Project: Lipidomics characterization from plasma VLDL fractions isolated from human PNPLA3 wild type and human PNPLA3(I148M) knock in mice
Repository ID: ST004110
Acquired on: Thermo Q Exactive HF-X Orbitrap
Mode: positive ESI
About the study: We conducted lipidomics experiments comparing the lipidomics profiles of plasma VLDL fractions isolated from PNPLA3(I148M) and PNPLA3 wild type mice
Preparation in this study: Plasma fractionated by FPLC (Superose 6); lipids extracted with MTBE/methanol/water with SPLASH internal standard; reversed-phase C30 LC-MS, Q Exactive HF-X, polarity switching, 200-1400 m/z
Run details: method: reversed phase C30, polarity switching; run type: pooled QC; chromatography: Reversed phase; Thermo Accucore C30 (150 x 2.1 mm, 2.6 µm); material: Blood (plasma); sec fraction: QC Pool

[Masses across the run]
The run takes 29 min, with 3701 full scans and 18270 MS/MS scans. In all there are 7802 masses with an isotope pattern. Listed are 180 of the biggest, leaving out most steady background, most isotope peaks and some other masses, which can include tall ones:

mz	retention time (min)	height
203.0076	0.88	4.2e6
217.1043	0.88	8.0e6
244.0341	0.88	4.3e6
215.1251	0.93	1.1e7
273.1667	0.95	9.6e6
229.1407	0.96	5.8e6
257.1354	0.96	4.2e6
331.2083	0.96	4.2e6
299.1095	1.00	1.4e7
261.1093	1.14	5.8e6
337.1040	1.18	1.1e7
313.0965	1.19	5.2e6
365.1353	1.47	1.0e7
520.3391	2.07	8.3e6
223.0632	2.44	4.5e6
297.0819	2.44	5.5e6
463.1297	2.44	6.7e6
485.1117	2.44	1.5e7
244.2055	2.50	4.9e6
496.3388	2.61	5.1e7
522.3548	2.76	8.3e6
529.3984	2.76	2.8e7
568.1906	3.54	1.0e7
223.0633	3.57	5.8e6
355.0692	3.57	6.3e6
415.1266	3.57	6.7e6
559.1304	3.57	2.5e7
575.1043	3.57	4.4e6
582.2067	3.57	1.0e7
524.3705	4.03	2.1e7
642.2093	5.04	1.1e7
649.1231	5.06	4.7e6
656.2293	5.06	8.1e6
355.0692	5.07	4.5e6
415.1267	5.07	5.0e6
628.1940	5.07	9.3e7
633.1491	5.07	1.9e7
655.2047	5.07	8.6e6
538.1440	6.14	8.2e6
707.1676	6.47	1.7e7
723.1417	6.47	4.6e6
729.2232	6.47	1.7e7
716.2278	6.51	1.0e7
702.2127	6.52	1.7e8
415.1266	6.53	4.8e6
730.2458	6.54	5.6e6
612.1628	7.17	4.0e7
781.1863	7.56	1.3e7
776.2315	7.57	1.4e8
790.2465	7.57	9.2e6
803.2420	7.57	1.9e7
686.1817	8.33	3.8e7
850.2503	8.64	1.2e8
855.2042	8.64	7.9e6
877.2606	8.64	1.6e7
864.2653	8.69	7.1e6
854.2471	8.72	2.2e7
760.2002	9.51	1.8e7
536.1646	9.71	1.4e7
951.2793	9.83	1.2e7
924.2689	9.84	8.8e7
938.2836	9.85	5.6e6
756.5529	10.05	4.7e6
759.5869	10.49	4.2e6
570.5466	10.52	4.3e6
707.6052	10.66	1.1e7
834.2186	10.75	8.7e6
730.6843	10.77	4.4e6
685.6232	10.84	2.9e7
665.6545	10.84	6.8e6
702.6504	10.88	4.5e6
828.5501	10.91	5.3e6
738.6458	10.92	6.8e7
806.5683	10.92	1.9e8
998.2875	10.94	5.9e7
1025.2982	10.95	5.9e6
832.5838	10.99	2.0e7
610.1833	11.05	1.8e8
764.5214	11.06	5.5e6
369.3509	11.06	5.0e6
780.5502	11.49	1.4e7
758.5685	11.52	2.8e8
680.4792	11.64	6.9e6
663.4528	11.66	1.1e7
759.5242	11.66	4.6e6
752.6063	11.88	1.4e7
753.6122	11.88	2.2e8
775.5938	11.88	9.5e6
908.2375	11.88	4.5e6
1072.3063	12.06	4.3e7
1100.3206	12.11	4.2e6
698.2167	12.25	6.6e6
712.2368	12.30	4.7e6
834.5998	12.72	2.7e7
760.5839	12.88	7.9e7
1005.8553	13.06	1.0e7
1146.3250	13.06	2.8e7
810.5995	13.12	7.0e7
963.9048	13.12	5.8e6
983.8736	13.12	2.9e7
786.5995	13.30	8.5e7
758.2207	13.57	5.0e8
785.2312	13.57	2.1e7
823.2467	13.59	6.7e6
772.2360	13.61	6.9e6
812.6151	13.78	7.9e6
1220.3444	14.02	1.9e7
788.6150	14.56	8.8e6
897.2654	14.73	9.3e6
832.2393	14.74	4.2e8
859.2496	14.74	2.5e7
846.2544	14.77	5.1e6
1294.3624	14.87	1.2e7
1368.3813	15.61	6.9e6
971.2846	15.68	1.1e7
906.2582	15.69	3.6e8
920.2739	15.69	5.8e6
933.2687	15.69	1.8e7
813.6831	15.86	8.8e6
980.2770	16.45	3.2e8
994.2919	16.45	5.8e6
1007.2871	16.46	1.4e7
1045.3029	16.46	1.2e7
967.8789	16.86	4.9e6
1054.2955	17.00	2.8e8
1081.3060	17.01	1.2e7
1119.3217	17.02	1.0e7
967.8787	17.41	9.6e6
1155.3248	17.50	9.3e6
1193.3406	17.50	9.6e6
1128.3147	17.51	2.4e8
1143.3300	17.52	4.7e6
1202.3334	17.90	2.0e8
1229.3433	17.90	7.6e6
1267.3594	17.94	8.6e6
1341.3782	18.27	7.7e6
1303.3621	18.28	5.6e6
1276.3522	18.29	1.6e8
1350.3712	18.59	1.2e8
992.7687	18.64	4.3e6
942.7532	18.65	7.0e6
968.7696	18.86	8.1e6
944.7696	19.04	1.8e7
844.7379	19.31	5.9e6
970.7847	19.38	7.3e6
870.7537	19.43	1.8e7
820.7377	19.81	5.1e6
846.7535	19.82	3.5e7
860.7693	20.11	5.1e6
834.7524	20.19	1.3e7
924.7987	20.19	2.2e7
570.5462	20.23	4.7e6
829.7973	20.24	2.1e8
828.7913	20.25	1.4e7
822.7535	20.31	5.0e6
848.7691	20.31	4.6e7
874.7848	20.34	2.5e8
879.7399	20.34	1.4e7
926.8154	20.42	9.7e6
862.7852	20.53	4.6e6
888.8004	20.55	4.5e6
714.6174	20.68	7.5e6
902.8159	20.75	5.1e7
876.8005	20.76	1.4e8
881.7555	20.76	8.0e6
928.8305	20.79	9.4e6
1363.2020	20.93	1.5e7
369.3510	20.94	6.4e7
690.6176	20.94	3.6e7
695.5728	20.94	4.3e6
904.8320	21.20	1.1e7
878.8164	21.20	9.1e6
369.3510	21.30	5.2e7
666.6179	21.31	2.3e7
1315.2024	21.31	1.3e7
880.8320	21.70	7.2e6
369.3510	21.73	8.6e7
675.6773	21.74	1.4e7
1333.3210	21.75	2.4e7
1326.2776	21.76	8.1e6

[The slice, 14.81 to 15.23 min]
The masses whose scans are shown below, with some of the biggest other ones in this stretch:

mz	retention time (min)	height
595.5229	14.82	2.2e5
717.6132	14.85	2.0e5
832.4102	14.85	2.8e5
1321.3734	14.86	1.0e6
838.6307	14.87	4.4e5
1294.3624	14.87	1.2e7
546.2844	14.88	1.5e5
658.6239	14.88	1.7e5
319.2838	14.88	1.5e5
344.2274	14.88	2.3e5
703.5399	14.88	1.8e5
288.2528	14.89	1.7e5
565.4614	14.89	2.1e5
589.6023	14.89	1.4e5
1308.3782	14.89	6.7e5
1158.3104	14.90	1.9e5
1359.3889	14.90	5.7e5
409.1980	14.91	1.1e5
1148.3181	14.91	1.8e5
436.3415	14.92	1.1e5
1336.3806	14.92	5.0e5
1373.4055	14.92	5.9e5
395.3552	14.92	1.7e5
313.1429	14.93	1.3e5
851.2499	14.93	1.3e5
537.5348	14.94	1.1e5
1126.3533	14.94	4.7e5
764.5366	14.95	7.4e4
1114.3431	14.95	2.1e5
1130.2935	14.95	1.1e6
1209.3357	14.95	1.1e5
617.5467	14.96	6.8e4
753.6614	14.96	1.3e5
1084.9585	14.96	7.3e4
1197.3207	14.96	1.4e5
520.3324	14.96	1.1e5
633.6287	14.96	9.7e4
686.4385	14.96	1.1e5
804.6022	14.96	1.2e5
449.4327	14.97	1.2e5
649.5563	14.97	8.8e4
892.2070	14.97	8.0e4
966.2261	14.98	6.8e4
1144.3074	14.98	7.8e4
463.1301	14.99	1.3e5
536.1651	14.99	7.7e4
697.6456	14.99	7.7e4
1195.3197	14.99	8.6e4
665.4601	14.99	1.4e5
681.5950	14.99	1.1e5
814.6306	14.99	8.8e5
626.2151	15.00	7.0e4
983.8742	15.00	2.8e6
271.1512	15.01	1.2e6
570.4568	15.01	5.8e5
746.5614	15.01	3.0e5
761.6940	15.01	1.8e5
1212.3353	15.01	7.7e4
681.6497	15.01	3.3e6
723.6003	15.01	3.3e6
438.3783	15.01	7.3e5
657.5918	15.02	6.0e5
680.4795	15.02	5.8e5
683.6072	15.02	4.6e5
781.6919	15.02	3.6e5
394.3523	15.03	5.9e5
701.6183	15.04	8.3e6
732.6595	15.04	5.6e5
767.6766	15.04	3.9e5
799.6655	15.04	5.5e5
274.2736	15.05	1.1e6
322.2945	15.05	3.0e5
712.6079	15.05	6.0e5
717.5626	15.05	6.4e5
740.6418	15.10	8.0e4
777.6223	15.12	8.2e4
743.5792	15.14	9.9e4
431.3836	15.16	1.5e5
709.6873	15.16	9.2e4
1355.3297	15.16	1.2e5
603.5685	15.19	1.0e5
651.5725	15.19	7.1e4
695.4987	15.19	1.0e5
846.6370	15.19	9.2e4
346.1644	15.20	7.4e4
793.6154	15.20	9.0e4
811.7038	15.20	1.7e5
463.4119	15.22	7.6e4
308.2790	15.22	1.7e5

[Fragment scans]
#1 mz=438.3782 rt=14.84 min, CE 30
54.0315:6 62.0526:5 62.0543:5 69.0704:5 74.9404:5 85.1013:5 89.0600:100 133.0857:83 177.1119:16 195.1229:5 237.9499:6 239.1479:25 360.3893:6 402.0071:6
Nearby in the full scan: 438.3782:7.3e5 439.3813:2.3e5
Ion C23H52NO6+, likely [M+NH4]+ of C23H48O6; structure open. Confidence 0.87. Class: Organooxygen compounds.
Fragment ions:
- 195.1229 = C8H19O5+
- 85.1013 = C6H13+
- 69.0704 = C5H9+
Possible structures for C23H48O6 [M+NH4]+ (probability):
- 2-[2-[2-[2-(2-tridecoxyethoxy)ethoxy]ethoxy]ethoxy]ethanol, CCCCCCCCCCCCCOCCOCCOCCOCCOCCO (0.13)
- CCCCCCCCCCCC(C)OCCOCCOCCOCCOCCO (in silico) (0.08)
- CCCCCCCC(CCCCC)OCCOCCOCCOCCOCCO (0.03)
- not listed (0.76)

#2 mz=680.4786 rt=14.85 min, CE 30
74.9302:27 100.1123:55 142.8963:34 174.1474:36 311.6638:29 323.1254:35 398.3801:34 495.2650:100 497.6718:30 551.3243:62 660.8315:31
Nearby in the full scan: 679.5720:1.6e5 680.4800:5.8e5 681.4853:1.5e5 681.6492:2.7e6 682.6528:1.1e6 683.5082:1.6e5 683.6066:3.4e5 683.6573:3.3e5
Best ion formula, uncertain: C42H67NO4P+. This ion alone may not settle the call.

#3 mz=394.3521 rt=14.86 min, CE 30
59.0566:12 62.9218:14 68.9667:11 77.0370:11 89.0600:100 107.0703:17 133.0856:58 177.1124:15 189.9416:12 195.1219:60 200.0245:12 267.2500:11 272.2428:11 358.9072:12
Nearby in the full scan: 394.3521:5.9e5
Ion C21H48NO5+, likely [M+NH4]+ of C21H44O5; structure open. Confidence 0.89. Class: Organooxygen compounds. This scan alone may not settle the call.
Fragment ions:
- 195.1219 = C8H19O5+ (C13H29N lost)
- 107.0703 = C4H11O3+
Possible structures for C21H44O5 [M+NH4]+ (probability):
- 2-[2-[2-(2-tridecoxyethoxy)ethoxy]ethoxy]ethanol, CCCCCCCCCCCCCOCCOCCOCCOCCO (0.14)
- CCCCCCCCCCCC(C)OCCOCCOCCOCCO (in silico) (0.03)
- not listed (0.83)

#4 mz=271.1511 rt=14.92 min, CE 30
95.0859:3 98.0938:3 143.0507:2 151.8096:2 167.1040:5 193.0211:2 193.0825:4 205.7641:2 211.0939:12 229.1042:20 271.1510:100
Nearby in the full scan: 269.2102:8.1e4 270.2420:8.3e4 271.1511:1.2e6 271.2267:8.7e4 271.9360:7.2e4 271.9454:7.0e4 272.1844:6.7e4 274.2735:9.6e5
Precursor loses C3H6 to 229.1042. Fragments with one fitting formula: 95.0859 C7H11+. No confident formula. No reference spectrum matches.

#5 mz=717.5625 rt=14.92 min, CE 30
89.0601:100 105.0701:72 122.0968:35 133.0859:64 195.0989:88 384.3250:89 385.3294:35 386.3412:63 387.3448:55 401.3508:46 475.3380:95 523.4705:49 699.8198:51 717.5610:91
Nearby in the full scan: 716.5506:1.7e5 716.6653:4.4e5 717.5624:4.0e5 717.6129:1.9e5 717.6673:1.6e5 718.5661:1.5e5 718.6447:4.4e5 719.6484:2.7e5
Fragments with one fitting formula: 133.0859 C6H13O3+, 122.0968 C8H12N+, 105.0701 C8H9+, 89.0601 C4H9O2+. No confident formula. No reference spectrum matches.

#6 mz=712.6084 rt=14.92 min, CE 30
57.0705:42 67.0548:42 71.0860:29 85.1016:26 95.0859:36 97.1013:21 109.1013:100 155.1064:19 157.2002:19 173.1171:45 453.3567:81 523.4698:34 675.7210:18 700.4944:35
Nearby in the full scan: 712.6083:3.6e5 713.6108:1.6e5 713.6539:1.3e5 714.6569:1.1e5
Best ion formula, uncertain: C42H82NO7+. Confidence 0.63.
Fragment ions:
- 453.3567 = C27H49O5+
- 173.1171 = C9H17O3+
- 155.1064 = C9H15O2+
- 109.1013 = C8H13+
- 97.1013 = C7H13+
- 95.0859 = C7H11+
- 85.1016 = C6H13+
- 71.0860 = C5H11+
- 67.0548 = C5H7+
- 57.0705 = C4H9+

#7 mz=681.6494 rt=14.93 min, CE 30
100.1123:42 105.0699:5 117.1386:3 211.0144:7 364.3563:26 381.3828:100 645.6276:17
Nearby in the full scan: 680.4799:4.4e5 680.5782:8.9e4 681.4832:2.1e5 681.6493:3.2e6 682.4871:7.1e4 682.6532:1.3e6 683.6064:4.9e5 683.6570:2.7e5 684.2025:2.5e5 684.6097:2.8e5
Composition C42H85N2O4+; not identified further.

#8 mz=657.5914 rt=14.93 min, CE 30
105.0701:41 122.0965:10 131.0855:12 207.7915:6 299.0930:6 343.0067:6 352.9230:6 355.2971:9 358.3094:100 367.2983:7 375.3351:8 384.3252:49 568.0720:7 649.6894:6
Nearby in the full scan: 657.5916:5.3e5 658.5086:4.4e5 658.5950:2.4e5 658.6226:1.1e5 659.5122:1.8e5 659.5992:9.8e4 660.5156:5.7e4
Best ion formula, uncertain: C42H77N2O3+.

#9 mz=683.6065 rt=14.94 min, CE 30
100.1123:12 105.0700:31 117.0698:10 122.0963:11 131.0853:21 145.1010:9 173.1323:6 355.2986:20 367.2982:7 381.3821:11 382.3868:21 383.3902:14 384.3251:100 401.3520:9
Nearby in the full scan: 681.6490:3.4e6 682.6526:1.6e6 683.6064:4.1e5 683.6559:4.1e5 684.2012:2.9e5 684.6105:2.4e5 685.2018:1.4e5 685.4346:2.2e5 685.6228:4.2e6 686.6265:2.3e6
Fragments with one fitting formula: 173.1323 C13H17+, 145.1010 C11H13+, 131.0853 C10H11+, 122.0963 C8H12N+, 117.0698 C9H9+, 105.0700 C8H9+, 100.1123 C6H14N+. No confident formula. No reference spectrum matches. The spectrum may be mixed.

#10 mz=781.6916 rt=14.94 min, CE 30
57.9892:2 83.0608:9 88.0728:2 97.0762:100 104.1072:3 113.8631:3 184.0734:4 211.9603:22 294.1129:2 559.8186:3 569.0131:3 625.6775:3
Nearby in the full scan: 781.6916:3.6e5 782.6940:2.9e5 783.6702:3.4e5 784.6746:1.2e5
Fragments with one fitting formula: 97.0762 C5H9N2+, 83.0608 C4H7N2+. No confident formula. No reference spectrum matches.

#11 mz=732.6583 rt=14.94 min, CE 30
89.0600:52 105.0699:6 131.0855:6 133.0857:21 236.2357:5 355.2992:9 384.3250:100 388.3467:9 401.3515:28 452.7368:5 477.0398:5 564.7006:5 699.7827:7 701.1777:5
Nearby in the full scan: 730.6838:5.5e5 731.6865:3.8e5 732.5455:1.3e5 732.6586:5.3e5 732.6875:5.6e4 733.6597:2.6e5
Fragments with one fitting formula: 133.0857 C6H13O3+, 131.0855 C10H11+, 105.0699 C8H9+, 89.0600 C4H9O2+. No confident formula. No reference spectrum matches.

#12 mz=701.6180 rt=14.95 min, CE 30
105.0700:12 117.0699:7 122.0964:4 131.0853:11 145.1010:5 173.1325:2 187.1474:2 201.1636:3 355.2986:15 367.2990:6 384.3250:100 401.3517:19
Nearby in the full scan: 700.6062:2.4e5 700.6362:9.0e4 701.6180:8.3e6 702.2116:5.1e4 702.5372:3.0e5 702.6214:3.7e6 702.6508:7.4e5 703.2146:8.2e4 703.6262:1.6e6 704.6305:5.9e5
Best ion formula, uncertain: C44H81N2O4+. Confidence 0.67. Class: Fatty Acyls.
Fragment ions:
- 367.2990 = C26H39O+
- 145.1010 = C11H13+
- 131.0853 = C10H11+
- 122.0964 = C8H12N+
- 117.0699 = C9H9+
- 105.0700 = C8H9+
Possible structures for C44H80N2O4 [M+H]+ (probability):
- CCCCCCC(O)CCCCCCCCCCC(=O)NCc1cccc(CNC(=O)CCCCCCCCCCC(O)CCCCCC)c1 (0.51)
- not listed (0.49)

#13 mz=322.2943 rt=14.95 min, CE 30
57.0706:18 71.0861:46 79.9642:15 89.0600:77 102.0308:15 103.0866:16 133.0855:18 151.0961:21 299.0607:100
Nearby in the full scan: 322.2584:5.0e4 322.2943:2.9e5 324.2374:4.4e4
Composition C17H40NO4+; not identified further. Confidence 0.97. Class: Organooxygen compounds.
Fragment ions:
- 151.0961 = C6H15O4+ (C11H25N lost)
- 71.0861 = C5H11+
- 57.0706 = C4H9+

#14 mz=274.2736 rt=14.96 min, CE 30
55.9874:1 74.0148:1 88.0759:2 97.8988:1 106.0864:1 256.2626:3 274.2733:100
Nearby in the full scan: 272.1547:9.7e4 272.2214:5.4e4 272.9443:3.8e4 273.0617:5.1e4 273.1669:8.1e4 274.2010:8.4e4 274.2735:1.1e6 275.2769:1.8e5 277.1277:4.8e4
Composition C16H36NO2+; not identified further.

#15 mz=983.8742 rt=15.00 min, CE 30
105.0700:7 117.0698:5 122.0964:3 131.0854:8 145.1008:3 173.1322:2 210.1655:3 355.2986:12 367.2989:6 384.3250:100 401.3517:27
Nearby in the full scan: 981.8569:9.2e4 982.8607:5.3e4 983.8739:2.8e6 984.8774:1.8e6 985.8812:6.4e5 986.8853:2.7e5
Fragments with one fitting formula: 131.0854 C10H11+, 105.0700 C8H9+. No confident formula. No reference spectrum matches.

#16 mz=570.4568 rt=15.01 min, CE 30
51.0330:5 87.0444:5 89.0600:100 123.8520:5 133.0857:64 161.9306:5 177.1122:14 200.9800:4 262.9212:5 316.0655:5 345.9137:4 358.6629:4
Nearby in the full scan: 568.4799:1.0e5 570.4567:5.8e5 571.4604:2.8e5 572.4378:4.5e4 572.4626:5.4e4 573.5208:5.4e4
Ion C29H64NO9+, likely [M+NH4]+ of C29H60O9; structure open. Confidence 0.93. Class: Organooxygen compounds.
Fragment ions:
- 177.1122 = C8H17O4+
- 133.0857 = C6H13O3+
- 89.0600 = C4H9O2+
- 87.0444 = C4H7O2+
Possible structures for C29H60O9 [M+NH4]+ (probability):
- CCCCCCCCCCCC(C)OCCOCCOCCOCCOCCOCCOCCOCCO (0.26)
- CCCCCCCCCCCCCOCCOCCOCCOCCOCCOCCOCCOCCO (0.14)
- CCCCCCCCCCC(CC)OCCOCCOCCOCCOCCOCCOCCOCCO (in silico) (0.04)
- CCCCCCC(CCCCCC)OCCOCCOCCOCCOCCOCCOCCOCCO (in silico) (0.03)
- not listed (0.53)

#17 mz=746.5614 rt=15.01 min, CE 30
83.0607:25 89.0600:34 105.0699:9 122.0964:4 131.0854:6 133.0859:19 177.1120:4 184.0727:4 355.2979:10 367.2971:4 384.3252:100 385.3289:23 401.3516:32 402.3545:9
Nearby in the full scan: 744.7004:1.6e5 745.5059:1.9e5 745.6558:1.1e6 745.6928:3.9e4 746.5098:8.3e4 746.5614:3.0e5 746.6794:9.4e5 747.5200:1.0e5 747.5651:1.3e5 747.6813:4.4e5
Best ion formula, uncertain: C37H80NO13+. This spectrum alone may not be enough to confirm it. The spectrum may be mixed.

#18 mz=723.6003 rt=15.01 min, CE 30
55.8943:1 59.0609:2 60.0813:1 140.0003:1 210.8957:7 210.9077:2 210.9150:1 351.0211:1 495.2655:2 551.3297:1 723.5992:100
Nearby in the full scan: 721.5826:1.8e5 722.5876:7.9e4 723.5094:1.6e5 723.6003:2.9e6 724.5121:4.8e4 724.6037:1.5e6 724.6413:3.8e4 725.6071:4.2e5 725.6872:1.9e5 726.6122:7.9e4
Fragments with one fitting formula: 60.0813 C3H10N+, 59.0609 C2H7N2+. No confident formula. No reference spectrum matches.

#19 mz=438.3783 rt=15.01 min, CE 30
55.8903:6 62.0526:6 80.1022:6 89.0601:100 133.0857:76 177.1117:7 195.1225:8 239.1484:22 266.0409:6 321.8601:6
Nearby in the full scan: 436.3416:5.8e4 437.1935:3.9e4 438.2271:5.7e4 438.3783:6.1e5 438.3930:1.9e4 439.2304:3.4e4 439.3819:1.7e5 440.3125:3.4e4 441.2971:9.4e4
Ion C23H52NO6+, likely [M+NH4]+ of C23H48O6; structure open. Confidence 0.88. Class: Organooxygen compounds.
Fragment ions:
- 239.1484 = C10H23O6+ (C13H29N lost)
- 195.1225 = C8H19O5+
Possible structures for C23H48O6 [M+NH4]+ (probability):
- 2-[2-[2-[2-(2-tridecoxyethoxy)ethoxy]ethoxy]ethoxy]ethanol, CCCCCCCCCCCCCOCCOCCOCCOCCOCCO (0.13)
- CCCCCCCCCCCC(C)OCCOCCOCCOCCOCCO (in silico) (0.08)
- CCCCCCCC(CCCCC)OCCOCCOCCOCCOCCO (0.03)
- not listed (0.76)

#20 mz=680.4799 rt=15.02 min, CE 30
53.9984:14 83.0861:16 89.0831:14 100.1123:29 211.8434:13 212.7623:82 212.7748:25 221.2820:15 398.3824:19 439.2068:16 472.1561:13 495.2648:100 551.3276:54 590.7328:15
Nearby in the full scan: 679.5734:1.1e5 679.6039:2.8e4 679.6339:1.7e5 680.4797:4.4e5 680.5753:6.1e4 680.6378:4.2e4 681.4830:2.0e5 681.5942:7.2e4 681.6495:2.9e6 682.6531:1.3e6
Best ion formula, uncertain: C42H67NO4P+. This ion alone may not settle the call.

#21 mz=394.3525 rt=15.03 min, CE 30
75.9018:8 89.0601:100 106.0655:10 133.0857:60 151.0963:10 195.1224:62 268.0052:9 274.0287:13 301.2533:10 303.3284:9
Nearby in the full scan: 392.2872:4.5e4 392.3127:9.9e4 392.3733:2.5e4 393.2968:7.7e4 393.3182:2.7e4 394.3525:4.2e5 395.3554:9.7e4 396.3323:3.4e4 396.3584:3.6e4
Ion C21H48NO5+, likely [M+NH4]+ of C21H44O5; structure open. Confidence 0.95. Class: Organooxygen compounds.
Fragment ions:
- 195.1224 = C8H19O5+ (C13H29N lost)
- 151.0963 = C6H15O4+
Possible structures for C21H44O5 [M+NH4]+ (probability):
- 2-[2-[2-(2-tridecoxyethoxy)ethoxy]ethoxy]ethanol, CCCCCCCCCCCCCOCCOCCOCCOCCO (0.09)
- 2-[2-[2-(2-tridecan-7-yloxyethoxy)ethoxy]ethoxy]ethanol, CCCCCCC(CCCCCC)OCCOCCOCCOCCO (0.06)
- CCCCCCCCCCCC(C)OCCOCCOCCOCCO (in silico) (0.04)
- not listed (0.81)

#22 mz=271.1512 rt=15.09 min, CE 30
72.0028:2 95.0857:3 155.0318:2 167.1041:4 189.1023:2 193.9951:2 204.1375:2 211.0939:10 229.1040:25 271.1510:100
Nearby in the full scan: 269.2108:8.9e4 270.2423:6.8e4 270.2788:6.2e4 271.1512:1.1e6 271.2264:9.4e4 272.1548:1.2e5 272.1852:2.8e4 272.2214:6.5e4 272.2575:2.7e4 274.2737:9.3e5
Precursor loses C3H6 to 229.1040. Fragments with one fitting formula: 95.0857 C7H11+. No confident formula. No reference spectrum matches.

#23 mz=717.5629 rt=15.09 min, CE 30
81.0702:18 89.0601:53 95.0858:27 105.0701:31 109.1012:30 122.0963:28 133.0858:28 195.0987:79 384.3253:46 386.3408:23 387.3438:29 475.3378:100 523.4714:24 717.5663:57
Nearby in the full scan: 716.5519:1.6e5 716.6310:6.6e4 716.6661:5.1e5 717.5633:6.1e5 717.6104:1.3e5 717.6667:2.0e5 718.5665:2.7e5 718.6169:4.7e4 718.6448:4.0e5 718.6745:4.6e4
Composition C42H78NaO7+; not identified further. This ion alone may not settle the call. Confidence 0.96.
Fragment ions:
- 717.5663 = C42H78NaO7+ precursor
- 195.0987 = C9H16NaO3+
- 109.1012 = C8H13+
- 105.0701 = C8H9+
- 95.0858 = C7H11+
- 81.0702 = C6H9+

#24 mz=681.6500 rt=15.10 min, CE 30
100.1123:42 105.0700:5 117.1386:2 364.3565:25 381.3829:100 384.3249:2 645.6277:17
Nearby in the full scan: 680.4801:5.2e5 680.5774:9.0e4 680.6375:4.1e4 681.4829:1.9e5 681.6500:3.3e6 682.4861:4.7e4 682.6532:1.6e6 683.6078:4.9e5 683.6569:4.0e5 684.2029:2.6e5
Composition C42H85N2O4+; not identified further.

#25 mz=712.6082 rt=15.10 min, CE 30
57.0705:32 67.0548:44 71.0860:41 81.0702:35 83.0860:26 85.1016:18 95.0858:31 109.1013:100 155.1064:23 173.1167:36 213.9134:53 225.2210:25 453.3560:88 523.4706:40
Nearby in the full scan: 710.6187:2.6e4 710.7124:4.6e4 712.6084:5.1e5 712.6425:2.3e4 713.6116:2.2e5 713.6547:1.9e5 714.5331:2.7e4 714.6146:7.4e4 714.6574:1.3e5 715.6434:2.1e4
Best ion formula, uncertain: C42H82NO7+.
Fragment ions:
- 225.2210 = C15H29O+
- 173.1167 = C9H17O3+
- 155.1064 = C9H15O2+
- 109.1013 = C8H13+
- 95.0858 = C7H11+
- 85.1016 = C6H13+
- 83.0860 = C6H11+
- 81.0702 = C6H9+
- 71.0860 = C5H11+
- 67.0548 = C5H7+
- 57.0705 = C4H9+

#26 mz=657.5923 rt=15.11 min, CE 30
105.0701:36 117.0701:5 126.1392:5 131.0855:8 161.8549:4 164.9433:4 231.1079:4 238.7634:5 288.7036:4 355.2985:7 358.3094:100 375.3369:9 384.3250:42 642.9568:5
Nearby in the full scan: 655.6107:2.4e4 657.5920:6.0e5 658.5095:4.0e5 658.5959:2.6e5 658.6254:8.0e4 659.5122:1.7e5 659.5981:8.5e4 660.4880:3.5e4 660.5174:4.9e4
Best ion formula, uncertain: C42H77N2O3+.

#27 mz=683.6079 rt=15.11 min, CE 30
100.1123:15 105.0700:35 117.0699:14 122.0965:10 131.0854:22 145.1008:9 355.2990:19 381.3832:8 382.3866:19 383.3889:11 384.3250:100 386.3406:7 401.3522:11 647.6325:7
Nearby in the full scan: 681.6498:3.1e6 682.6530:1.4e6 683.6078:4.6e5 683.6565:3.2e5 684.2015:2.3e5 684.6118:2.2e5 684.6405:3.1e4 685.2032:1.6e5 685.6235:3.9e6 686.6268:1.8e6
Fragments with one fitting formula: 145.1008 C11H13+, 131.0854 C10H11+, 122.0965 C8H12N+, 117.0699 C9H9+, 105.0700 C8H9+, 100.1123 C6H14N+. No confident formula. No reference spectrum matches.

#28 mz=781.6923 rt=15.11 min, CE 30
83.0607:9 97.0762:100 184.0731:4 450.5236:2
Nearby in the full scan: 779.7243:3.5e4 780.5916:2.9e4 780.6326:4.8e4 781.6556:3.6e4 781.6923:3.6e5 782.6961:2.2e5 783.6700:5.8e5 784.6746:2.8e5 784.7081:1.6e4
Fragments with one fitting formula: 97.0762 C5H9N2+, 83.0607 C4H7N2+. No confident formula. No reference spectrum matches.

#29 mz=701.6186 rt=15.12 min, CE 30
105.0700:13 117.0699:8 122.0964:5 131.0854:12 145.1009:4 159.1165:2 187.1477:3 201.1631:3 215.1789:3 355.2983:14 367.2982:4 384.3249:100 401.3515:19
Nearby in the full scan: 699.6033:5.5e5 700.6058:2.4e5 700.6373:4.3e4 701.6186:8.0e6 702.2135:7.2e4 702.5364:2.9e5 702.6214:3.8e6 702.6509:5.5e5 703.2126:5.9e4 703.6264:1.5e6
Best ion formula, uncertain: C44H81N2O4+. Confidence 0.67. Class: Fatty Acyls.
Fragment ions:
- 145.1009 = C11H13+
- 131.0854 = C10H11+
- 122.0964 = C8H12N+
- 117.0699 = C9H9+
- 105.0700 = C8H9+
Possible structures for C44H80N2O4 [M+H]+ (probability):
- CCCCCCC(O)CCCCCCCCCCC(=O)NCc1cccc(CNC(=O)CCCCCCCCCCC(O)CCCCCC)c1 (0.51)
- not listed (0.49)

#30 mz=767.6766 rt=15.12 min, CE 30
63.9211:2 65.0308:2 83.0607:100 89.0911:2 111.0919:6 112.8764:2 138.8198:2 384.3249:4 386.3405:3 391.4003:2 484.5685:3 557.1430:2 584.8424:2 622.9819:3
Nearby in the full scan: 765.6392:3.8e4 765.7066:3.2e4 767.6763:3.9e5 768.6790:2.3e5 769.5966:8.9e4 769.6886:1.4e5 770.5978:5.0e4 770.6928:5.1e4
Fragments with one fitting formula: 111.0919 C6H11N2+, 83.0607 C4H7N2+. No confident formula. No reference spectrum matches.

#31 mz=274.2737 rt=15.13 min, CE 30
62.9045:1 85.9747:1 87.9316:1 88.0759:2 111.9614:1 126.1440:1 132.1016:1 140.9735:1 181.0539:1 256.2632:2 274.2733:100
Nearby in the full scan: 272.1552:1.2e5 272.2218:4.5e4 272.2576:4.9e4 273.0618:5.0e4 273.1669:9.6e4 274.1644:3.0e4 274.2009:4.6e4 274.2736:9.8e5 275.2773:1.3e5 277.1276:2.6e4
Composition C16H36NO2+; not identified further.

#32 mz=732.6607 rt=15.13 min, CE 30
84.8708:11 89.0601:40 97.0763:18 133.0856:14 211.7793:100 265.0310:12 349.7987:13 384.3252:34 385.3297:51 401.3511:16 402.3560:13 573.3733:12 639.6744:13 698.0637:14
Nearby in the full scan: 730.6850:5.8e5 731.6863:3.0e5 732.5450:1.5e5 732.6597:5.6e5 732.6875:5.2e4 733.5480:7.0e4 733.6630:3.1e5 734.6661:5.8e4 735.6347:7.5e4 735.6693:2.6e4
Fragments with one fitting formula: 133.0856 C6H13O3+, 97.0763 C5H9N2+, 89.0601 C4H9O2+. No confident formula. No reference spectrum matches.

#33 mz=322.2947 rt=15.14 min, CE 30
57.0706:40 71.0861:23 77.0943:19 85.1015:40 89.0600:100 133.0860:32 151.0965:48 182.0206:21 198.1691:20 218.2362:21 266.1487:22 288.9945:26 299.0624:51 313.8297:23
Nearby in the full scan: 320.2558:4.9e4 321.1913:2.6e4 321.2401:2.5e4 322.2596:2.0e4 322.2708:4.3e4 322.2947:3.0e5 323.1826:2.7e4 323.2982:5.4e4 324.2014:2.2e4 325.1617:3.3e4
[M+NH4]+ of C17H36O4; a weak lead is 2-[2-(2-undecoxyethoxy)ethoxy]ethanol, CCCCCCCCCCCOCCOCCOCCO or something close to it. Confidence 0.52. Class: Organooxygen compounds.
Fragment ions:
- 151.0965 = C6H15O4+ (C11H25N lost)
- 85.1015 = C6H13+
- 71.0861 = C5H11+
- 57.0706 = C4H9+
Possible structures for C17H36O4 [M+NH4]+ (probability):
- 2-[2-(2-undecoxyethoxy)ethoxy]ethanol, CCCCCCCCCCCOCCOCCOCCO (0.36)
- not listed (0.64)

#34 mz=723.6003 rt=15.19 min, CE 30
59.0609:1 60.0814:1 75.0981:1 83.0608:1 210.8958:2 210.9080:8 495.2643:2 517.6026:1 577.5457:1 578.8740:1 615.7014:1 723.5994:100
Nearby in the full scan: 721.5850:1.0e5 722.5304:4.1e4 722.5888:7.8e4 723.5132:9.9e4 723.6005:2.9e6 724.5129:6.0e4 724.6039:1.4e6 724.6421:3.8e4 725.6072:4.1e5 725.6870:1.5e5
Fragments with one fitting formula: 83.0608 C4H7N2+, 59.0609 C2H7N2+. No confident formula. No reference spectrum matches.

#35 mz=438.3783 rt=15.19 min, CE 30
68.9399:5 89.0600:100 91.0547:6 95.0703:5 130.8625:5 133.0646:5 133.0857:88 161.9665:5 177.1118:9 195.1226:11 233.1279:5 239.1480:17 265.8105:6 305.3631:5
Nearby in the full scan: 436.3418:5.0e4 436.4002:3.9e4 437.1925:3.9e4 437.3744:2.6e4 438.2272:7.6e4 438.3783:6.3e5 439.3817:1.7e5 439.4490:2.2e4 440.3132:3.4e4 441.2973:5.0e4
Ion C23H52NO6+, likely [M+NH4]+ of C23H48O6; structure open. Confidence 0.87. Class: Organooxygen compounds.
Fragment ions:
- 195.1226 = C8H19O5+
- 133.0646 = C9H9O+
- 91.0547 = C7H7+
Possible structures for C23H48O6 [M+NH4]+ (probability):
- 2-[2-[2-[2-(2-tridecoxyethoxy)ethoxy]ethoxy]ethoxy]ethanol, CCCCCCCCCCCCCOCCOCCOCCOCCOCCO (0.13)
- CCCCCCCCCCCC(C)OCCOCCOCCOCCOCCO (in silico) (0.08)
- CCCCCCCC(CCCCC)OCCOCCOCCOCCOCCO (0.03)
- not listed (0.76)

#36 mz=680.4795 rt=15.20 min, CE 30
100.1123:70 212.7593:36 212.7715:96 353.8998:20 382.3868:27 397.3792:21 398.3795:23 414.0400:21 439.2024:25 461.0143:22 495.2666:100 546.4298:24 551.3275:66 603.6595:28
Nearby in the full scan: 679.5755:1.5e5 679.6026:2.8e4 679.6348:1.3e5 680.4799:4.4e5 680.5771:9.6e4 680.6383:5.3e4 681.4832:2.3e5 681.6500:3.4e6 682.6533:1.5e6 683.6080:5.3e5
Best ion formula, uncertain: C42H67NO4P+. This ion alone may not settle the call.

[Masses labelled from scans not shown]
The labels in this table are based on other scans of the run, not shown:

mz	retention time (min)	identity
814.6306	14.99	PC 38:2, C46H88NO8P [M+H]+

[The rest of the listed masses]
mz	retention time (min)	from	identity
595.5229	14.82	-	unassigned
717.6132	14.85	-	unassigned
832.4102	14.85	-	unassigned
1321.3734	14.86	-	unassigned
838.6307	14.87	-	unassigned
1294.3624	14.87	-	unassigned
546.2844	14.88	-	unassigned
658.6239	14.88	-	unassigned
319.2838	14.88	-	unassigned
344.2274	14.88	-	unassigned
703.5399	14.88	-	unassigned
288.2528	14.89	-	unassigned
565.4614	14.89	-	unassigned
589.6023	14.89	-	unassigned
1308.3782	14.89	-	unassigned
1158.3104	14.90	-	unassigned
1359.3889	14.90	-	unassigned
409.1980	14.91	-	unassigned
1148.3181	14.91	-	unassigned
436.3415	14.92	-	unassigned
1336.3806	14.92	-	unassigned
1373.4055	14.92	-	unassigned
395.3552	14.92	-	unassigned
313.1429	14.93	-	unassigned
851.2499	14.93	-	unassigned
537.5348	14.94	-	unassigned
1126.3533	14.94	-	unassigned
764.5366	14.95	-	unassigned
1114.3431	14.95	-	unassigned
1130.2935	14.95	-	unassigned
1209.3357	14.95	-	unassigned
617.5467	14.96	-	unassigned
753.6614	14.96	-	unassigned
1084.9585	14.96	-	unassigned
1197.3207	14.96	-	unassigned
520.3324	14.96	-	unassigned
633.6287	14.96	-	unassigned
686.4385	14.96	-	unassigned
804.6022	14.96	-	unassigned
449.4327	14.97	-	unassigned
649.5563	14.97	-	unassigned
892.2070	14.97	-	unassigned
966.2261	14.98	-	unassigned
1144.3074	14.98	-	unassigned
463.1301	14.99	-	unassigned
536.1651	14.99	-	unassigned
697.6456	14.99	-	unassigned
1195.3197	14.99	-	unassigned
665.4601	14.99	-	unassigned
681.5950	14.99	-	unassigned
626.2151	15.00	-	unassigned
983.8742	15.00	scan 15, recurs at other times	unassigned (perhaps background, or a peak's tail)
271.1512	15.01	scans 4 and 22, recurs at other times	unassigned (perhaps background, or a peak's tail)
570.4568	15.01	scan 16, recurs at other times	probably C29H60O9 [M+NH4]+ (perhaps background, or a peak's tail)
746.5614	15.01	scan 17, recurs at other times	tentatively C37H80NO13+ (the spectrum may be mixed) (perhaps background, or a peak's tail)
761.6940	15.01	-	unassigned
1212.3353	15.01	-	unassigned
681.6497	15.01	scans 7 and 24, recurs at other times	probably C42H85N2O4+ (perhaps background, or a peak's tail)
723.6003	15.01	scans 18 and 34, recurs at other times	unassigned (perhaps background, or a peak's tail)
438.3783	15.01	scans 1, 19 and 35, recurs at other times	probably C23H48O6 [M+NH4]+ (perhaps background, or a peak's tail)
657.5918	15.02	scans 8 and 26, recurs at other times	tentatively C42H77N2O3+ (perhaps background, or a peak's tail)
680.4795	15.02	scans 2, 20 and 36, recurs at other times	tentatively C42H67NO4P+ (perhaps background, or a peak's tail)
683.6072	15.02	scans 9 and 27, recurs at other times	unassigned (perhaps background, or a peak's tail)
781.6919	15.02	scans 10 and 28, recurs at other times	unassigned (perhaps background, or a peak's tail)
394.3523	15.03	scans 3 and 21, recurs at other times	probably C21H44O5 [M+NH4]+ (perhaps background, or a peak's tail)
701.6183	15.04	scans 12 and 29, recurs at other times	tentatively C44H81N2O4+ (perhaps background, or a peak's tail)
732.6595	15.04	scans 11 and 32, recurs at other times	unassigned (perhaps background, or a peak's tail)
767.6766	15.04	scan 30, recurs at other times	unassigned (perhaps background, or a peak's tail)
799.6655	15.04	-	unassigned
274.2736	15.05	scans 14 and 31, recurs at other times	probably C16H36NO2+ (perhaps background, or a peak's tail)
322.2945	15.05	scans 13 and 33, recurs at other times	tentatively 2-[2-(2-undecoxyethoxy)ethoxy]ethanol or an isomer, C17H36O4 [M+NH4]+, usually a lab contaminant (perhaps background, or a peak's tail)
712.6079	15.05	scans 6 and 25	tentatively C42H82NO7+
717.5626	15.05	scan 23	probably C42H78NaO7+
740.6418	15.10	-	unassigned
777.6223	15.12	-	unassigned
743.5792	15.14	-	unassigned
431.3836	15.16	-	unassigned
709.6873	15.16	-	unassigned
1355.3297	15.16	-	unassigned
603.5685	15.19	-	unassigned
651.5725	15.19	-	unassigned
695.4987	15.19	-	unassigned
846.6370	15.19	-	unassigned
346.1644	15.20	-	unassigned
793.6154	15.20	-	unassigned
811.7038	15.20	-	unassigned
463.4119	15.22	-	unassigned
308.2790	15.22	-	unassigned